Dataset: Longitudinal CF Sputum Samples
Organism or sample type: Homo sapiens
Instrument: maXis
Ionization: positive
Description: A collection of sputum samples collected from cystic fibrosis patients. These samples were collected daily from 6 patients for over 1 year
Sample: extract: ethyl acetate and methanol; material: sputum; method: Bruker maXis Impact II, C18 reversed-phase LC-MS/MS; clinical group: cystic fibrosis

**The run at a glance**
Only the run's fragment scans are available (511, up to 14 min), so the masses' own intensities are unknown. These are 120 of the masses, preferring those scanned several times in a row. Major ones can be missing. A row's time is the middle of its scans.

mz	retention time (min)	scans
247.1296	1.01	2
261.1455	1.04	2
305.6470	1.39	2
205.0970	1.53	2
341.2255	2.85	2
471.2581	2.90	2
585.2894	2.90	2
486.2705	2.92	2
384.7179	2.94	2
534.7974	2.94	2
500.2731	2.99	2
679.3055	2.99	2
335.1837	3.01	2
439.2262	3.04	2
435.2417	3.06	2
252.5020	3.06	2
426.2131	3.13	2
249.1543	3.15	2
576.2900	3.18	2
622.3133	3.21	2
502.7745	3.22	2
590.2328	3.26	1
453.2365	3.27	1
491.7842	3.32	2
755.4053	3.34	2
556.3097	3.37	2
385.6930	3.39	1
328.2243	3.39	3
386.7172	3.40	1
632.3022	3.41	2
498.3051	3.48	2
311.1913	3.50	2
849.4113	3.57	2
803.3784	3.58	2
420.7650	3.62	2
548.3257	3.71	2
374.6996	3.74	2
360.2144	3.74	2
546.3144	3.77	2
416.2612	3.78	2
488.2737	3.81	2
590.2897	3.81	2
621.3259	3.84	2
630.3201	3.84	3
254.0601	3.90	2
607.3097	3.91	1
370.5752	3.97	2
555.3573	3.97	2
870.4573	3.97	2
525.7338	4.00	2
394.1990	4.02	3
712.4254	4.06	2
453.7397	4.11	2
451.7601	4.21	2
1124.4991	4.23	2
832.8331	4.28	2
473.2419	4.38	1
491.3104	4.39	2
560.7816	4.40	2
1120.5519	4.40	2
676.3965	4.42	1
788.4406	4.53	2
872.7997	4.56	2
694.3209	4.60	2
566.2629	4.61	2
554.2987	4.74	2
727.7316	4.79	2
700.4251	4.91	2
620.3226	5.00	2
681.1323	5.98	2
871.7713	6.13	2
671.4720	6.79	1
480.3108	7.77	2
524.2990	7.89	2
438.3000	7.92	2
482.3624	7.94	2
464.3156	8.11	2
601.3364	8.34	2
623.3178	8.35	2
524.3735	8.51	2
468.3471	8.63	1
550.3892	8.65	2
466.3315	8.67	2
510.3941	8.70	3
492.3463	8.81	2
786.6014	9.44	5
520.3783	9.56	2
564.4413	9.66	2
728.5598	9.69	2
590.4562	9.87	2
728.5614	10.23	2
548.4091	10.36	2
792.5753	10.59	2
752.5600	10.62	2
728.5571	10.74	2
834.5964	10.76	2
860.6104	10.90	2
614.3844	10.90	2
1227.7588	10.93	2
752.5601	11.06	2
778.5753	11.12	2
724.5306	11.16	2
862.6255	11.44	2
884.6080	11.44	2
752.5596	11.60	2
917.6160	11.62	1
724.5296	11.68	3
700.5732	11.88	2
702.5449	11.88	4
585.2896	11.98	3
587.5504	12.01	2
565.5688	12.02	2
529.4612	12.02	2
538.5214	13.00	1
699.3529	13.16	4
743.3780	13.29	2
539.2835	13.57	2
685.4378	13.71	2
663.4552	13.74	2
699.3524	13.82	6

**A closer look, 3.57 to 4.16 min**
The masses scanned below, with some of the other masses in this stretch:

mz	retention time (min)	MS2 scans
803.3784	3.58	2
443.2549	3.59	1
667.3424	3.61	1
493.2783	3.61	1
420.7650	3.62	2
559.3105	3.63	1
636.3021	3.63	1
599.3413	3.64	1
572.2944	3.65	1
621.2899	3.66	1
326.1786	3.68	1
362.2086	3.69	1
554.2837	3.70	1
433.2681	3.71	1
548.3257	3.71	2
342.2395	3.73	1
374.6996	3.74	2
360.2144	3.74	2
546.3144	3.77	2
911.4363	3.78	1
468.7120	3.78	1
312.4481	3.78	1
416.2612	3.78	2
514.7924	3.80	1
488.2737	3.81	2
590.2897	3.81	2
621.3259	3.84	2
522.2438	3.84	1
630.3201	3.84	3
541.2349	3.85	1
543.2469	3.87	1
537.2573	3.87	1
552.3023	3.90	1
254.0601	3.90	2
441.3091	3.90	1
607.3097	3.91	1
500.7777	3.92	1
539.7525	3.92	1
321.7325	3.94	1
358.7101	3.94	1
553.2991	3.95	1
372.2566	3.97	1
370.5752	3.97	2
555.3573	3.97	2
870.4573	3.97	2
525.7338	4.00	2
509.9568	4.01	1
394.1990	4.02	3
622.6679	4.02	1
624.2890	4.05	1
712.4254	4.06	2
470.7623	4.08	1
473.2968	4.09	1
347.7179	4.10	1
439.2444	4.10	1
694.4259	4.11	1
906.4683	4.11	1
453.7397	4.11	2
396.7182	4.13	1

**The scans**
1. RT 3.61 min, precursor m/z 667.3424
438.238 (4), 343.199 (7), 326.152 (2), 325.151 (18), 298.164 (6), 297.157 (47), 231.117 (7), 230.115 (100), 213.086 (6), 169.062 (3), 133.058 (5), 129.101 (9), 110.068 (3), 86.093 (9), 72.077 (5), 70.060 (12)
Assigned product ions: 438.238 C25H32N3O4+, 297.157 C14H17N8+, 230.115 C10H12N7+. Ion formula probably C29H47N8O10+. (p = 0.54)

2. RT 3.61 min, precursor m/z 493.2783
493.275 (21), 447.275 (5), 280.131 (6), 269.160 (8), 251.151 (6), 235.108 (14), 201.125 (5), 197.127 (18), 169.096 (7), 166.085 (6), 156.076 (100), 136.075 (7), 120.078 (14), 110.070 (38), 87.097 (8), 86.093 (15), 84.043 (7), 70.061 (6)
Ion formula probably C23H37N6O6+. (p = 0.54)

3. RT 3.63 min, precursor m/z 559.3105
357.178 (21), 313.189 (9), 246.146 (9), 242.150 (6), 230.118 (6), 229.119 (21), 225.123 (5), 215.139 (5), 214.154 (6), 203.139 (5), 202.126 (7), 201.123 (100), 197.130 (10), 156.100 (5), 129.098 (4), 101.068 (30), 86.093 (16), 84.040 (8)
C24H43N6O9+; most likely C24H42N6O9 as [M+H]+. No structure assigned. (p = 0.74)

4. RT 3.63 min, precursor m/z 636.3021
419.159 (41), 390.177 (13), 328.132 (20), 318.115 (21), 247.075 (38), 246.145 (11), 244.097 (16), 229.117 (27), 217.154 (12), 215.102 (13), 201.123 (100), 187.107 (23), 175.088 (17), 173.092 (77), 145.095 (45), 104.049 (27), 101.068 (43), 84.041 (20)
C28H42N7O10+; most likely C28H41N7O10 as [M+H]+. No structure assigned. (p = 0.87)

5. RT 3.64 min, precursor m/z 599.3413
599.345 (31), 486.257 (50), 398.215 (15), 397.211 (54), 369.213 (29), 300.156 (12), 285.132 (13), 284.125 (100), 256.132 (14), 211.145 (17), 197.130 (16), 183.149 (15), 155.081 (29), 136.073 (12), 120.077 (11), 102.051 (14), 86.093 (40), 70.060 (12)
Ion formula probably C27H47N6O9+. (p = 0.54)

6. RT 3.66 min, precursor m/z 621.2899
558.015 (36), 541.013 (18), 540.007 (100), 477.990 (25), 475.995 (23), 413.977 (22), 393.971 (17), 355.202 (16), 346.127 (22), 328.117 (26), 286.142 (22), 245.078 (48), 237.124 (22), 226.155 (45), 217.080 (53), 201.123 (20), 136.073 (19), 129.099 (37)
No annotation.

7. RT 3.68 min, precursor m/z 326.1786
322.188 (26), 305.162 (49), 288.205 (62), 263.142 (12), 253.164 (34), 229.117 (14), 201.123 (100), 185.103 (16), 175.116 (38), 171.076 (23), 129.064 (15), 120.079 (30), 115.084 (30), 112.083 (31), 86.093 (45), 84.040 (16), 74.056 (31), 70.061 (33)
Not annotated.

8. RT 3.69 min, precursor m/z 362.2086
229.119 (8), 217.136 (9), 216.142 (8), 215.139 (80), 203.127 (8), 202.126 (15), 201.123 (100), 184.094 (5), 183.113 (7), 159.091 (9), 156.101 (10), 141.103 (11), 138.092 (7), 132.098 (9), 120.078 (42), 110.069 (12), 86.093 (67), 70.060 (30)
Tentatively Phe-Pro-Val, CC(C)C(NC(=O)C1CCCN1C(=O)C(N)Cc1ccccc1)C(=O)O or a related isomer (C19H27N3O4, [M+H]+). (p = 0.60)

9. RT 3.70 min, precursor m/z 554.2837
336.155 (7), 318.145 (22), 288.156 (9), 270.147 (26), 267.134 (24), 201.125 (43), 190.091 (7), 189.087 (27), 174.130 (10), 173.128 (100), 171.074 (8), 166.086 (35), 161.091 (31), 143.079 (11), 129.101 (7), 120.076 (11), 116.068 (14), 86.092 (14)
Peaks explained: 189.087 C7H13N2O4+, 173.128 C8H17N2O2+, 166.086 C9H12NO2+. C25H40N5O9+; most likely C25H39N5O9 as [M+H]+. No structure assigned. (p = 0.88).
Candidates for C25H39N5O9 [M+H]+, with the chance of each:
- CC(C)CC(NC(=O)C(N)CO)C(=O)NC(CO)C(=O)NC(C(=O)NC(Cc1ccccc1)C(=O)O)C(C)O (in silico) (0.07)
- CCC(C)C(NC(=O)C(N)CO)C(=O)NC(CO)C(=O)NC(C(=O)NC(Cc1ccccc1)C(=O)O)C(C)O (in silico) (0.04)
- other (0.89)

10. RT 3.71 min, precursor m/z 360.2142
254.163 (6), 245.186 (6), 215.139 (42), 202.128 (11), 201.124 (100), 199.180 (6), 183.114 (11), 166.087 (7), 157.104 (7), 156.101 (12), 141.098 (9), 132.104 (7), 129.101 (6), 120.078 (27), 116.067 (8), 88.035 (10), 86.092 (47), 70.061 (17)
C16H30N3O6+; most likely C16H29N3O6 as [M+H]+. No structure assigned. This scan alone may not settle the call. (p = 0.90)

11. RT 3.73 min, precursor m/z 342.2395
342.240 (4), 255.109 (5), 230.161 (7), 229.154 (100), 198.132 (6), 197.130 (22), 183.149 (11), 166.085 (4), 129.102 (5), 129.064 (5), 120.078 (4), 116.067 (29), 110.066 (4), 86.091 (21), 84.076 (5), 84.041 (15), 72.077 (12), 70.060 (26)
diprotin A, CCC(C)C(N)C(=O)N1CCCC1C(=O)NC(C(=O)O)C(C)CC or a close isomer (C17H31N3O4, [M+H]+).

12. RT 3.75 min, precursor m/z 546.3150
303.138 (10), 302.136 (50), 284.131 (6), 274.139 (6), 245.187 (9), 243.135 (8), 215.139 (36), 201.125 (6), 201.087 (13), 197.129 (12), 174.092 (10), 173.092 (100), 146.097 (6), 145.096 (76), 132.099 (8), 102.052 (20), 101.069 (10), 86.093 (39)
Assigned ions: 173.092 C7H13N2O3+, 145.096 C6H13N2O2+. Ion formula probably C24H44N5O9+. (p = 0.65)

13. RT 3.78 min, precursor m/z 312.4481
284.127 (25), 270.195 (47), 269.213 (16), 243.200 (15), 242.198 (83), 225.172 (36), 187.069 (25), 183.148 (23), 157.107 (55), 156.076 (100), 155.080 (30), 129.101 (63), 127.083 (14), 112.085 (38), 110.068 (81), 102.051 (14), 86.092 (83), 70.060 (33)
Unknown.

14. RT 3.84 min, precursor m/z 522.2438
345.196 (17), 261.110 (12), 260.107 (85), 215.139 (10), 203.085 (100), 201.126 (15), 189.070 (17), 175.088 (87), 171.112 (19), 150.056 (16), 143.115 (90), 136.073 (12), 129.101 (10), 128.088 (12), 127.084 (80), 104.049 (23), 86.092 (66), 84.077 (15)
Fragments: 215.139 C10H19N2O3+, 201.126 C14H17O+, 189.070 C15H9+, 175.088 C7H15N2OS+, 171.112 C8H15N2O2+, 104.049 C7H6N+. Ion formula probably C21H40N5O6S2+. (p = 0.69)

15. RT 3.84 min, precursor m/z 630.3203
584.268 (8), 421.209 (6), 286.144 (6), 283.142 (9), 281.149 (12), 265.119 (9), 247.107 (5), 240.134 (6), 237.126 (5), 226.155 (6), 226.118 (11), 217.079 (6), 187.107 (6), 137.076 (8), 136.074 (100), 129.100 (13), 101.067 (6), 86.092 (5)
C31H44N5O9+; most likely C31H43N5O9 as [M+H]+. No structure assigned. This scan alone may not settle the call. (p = 0.74)

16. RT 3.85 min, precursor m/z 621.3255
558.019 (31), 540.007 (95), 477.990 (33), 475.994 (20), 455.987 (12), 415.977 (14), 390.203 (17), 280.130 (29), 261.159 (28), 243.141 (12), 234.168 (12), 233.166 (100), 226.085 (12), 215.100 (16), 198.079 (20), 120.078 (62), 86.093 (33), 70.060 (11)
C29H45N6O9+; most likely C29H44N6O9 as [M+H]+. No structure assigned.

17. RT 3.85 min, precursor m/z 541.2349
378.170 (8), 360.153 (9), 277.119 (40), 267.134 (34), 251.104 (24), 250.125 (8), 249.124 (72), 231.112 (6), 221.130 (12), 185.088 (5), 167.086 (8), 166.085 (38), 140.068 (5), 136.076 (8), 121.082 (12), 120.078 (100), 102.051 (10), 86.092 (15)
C24H37N4O8S+; most likely C24H36N4O8S as [M+H]+. No structure assigned. (p = 0.75). Class: Polypeptides. This scan alone may not settle the call.
Candidates for C24H36N4O8S [M+H]+, with the chance of each:
- CSCCC(NC(=O)C(CC(C)C)NC(=O)C(Cc1ccc(O)cc1)NC(=O)C(N)CC(=O)O)C(=O)O (in silico) (0.07)
- CCC(C)C(NC(=O)C(Cc1ccc(O)cc1)NC(=O)C(N)CC(=O)O)C(=O)NC(CCSC)C(=O)O (in silico) (0.06)
- other (0.87)

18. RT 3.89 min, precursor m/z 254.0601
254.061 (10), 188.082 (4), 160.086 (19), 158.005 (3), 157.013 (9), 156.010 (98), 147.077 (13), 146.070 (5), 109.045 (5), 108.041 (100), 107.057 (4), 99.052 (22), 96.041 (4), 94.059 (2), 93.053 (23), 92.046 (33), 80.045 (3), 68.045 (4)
Composition C10H12N3O3S+; not identified further. This scan alone may not settle the call.

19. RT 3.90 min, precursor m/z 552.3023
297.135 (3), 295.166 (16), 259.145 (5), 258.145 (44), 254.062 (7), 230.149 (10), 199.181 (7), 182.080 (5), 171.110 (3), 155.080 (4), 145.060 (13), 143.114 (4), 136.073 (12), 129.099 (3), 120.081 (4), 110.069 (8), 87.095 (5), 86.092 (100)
Fragment formulas: 258.145 C11H20N3O4+, 145.060 C5H9N2O3+. Composition C26H42N5O8+; not identified further. Much of the strong signal is not assigned to this ion.

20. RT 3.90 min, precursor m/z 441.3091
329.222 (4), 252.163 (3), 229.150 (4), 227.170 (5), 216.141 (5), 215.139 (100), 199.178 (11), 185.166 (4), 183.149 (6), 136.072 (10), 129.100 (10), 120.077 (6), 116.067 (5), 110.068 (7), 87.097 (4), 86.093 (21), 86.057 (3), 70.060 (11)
C22H41N4O5+; most likely C22H40N4O5 as [M+H]+. No structure assigned. (p = 0.90). Class: Polypeptides. This scan alone may not settle the call.
Candidates for C22H40N4O5 [M+H]+, with the chance of each:
- CCC(C)C(NC(=O)C(N)CC(C)C)C(=O)N1CCCC1C(=O)NC(C(=O)O)C(C)C (in silico) (0.04)
- CC(C)CC(N)C(=O)NC(CC(C)C)C(=O)N1CCCC1C(=O)NC(C(=O)O)C(C)C (in silico) (0.04)
- CCC(C)C(N)C(=O)NC(C(=O)N1CCCC1C(=O)NC(C(=O)O)C(C)C)C(C)CC (in silico) (0.03)
- other (0.89)

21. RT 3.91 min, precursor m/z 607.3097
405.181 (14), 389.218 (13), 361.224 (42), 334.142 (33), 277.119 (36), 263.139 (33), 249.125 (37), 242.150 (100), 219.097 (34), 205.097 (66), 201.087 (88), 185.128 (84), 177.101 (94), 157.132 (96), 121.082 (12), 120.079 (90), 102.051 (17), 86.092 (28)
C28H43N6O9+; most likely C28H42N6O9 as [M+H]+. No structure assigned. (p = 0.81).
Candidates for C28H42N6O9 [M+H]+, with the chance of each:
- CC(C)CC(NC(=O)C(C)N)C(=O)NCC(=O)NC(Cc1ccccc1)C(=O)NC(CCC(=O)O)C(=O)NC(C)C(=O)O (in silico) (0.11)
- other (0.89)

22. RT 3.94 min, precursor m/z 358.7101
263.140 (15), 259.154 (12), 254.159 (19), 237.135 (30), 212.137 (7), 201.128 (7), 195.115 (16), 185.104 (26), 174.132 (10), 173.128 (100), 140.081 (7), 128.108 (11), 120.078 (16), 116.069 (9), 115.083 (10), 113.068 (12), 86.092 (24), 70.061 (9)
Small ions: 140.081 C6H10N3O+, 116.069 C5H10NO2+.

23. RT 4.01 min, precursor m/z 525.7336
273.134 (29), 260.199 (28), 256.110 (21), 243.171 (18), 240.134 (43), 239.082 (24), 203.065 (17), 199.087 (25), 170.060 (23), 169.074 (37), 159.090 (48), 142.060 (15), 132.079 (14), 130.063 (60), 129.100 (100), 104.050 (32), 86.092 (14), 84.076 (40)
Small ions: 142.060 C5H8N3O2+, 104.050 C7H6N+.

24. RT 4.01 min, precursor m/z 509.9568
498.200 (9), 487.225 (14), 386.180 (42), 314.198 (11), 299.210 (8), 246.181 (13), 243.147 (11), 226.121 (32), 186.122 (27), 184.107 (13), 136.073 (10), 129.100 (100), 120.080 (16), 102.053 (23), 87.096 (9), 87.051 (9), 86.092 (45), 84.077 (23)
Not annotated.

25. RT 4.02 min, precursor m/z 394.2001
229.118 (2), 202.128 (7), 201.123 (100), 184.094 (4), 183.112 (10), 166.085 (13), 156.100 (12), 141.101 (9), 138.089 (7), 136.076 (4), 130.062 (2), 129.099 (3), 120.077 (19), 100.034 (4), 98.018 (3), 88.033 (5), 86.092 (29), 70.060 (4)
Ion formula probably C19H28N3O6+. This scan alone may not settle the call. (p = 0.78).
Candidates for C19H27N3O6 [M+H]+, with the chance of each:
- Asp-Leu-Phe, CC(C)CC(NC(=O)C(N)CC(=O)O)C(=O)NC(Cc1ccccc1)C(=O)O (0.14)
- Leu-Asp-Phe, CC(C)CC(N)C(=O)NC(CC(=O)O)C(=O)NC(Cc1ccccc1)C(=O)O (0.06)
- Asp-Ile-Phe, CCC(C)C(NC(=O)C(N)CC(=O)O)C(=O)NC(Cc1ccccc1)C(=O)O (0.04)
- Glu-Phe-Val, CC(C)C(NC(=O)C(Cc1ccccc1)NC(=O)C(N)CCC(=O)O)C(=O)O (0.03)
- Glu-Val-Phe, CC(C)C(NC(=O)C(N)CCC(=O)O)C(=O)NC(Cc1ccccc1)C(=O)O (0.03)
- other (0.70)

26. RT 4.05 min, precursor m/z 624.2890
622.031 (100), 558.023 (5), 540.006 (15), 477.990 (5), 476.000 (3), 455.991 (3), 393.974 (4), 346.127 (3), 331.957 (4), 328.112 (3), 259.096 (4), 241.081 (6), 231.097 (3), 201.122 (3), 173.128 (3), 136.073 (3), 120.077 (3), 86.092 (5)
C28H42N5O11+; most likely C28H41N5O11 as [M+H]+. No structure assigned. Much of the strong signal is not assigned to this ion.

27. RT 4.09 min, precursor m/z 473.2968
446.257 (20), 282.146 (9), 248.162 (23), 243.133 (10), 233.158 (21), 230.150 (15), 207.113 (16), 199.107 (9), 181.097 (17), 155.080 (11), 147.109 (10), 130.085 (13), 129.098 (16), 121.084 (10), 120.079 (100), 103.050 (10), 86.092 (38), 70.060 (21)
Ion formula probably C22H41N4O7+. This scan alone may not settle the call. (p = 0.62)

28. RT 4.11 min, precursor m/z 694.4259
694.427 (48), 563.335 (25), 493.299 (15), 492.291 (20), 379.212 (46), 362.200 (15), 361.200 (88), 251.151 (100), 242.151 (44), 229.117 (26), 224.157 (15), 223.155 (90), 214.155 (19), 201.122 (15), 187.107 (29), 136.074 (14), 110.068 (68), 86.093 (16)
C32H56N9O8+; most likely C32H55N9O8 as [M+H]+. No structure assigned. (p = 0.90)

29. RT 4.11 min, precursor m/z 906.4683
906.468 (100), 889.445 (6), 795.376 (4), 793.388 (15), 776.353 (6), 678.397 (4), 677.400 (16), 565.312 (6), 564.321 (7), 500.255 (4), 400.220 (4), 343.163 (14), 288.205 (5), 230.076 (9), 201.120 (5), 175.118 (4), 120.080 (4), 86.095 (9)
Ion formula probably C40H64N11O13+. The call may need more than this one scan. (p = 0.59)

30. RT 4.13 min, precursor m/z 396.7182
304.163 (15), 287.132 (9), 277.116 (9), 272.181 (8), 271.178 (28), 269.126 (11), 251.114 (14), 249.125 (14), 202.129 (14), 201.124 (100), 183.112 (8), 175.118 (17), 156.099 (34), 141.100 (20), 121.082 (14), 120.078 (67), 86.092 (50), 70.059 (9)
Unknown.

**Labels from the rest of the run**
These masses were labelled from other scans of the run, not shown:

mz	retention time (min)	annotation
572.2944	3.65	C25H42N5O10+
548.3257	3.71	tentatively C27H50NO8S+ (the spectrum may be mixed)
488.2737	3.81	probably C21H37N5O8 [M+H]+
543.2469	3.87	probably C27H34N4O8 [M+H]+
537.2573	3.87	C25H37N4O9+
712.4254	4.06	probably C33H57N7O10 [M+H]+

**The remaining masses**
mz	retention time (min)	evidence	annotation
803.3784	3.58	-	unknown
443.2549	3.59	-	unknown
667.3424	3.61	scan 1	tentatively C29H47N8O10+
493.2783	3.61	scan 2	tentatively C23H37N6O6+
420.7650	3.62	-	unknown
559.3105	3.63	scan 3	probably C24H42N6O9 [M+H]+
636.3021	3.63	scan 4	probably C28H41N7O10 [M+H]+
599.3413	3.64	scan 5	tentatively C27H47N6O9+
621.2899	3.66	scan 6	unknown
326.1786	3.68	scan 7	unknown
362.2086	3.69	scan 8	tentatively Phe-Pro-Val or an isomer, C19H27N3O4 [M+H]+
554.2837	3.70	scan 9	probably C25H39N5O9 [M+H]+
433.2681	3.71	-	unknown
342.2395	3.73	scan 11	likely diprotin A or an isomer, C17H31N3O4 [M+H]+
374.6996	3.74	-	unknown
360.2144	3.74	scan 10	probably C16H29N3O6 [M+H]+
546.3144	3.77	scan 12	tentatively C24H44N5O9+
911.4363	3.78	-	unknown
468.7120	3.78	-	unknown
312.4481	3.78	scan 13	unknown
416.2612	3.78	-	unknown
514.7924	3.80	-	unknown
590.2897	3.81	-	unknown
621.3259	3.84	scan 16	probably C29H44N6O9 [M+H]+
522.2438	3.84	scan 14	tentatively C21H40N5O6S2+
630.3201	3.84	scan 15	probably C31H43N5O9 [M+H]+
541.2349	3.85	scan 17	probably C24H36N4O8S [M+H]+
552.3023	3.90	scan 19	probably C26H42N5O8+ (the spectrum may be mixed)
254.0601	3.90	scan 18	probably C10H12N3O3S+
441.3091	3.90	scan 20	probably C22H40N4O5 [M+H]+
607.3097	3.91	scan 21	probably C28H42N6O9 [M+H]+
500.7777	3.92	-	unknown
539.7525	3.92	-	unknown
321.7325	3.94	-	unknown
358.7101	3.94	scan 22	unknown
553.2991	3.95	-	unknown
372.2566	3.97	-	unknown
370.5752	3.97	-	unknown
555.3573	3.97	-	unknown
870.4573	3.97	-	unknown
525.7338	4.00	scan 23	unknown
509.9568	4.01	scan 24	unknown
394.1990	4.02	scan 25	tentatively C19H28N3O6+
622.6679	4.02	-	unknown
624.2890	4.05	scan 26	probably C28H41N5O11 [M+H]+ (the spectrum may be mixed)
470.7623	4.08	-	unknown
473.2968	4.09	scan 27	tentatively C22H41N4O7+
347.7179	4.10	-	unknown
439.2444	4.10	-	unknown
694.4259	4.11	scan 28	probably C32H55N9O8 [M+H]+
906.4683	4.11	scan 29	tentatively C40H64N11O13+
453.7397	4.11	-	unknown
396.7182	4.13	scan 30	unknown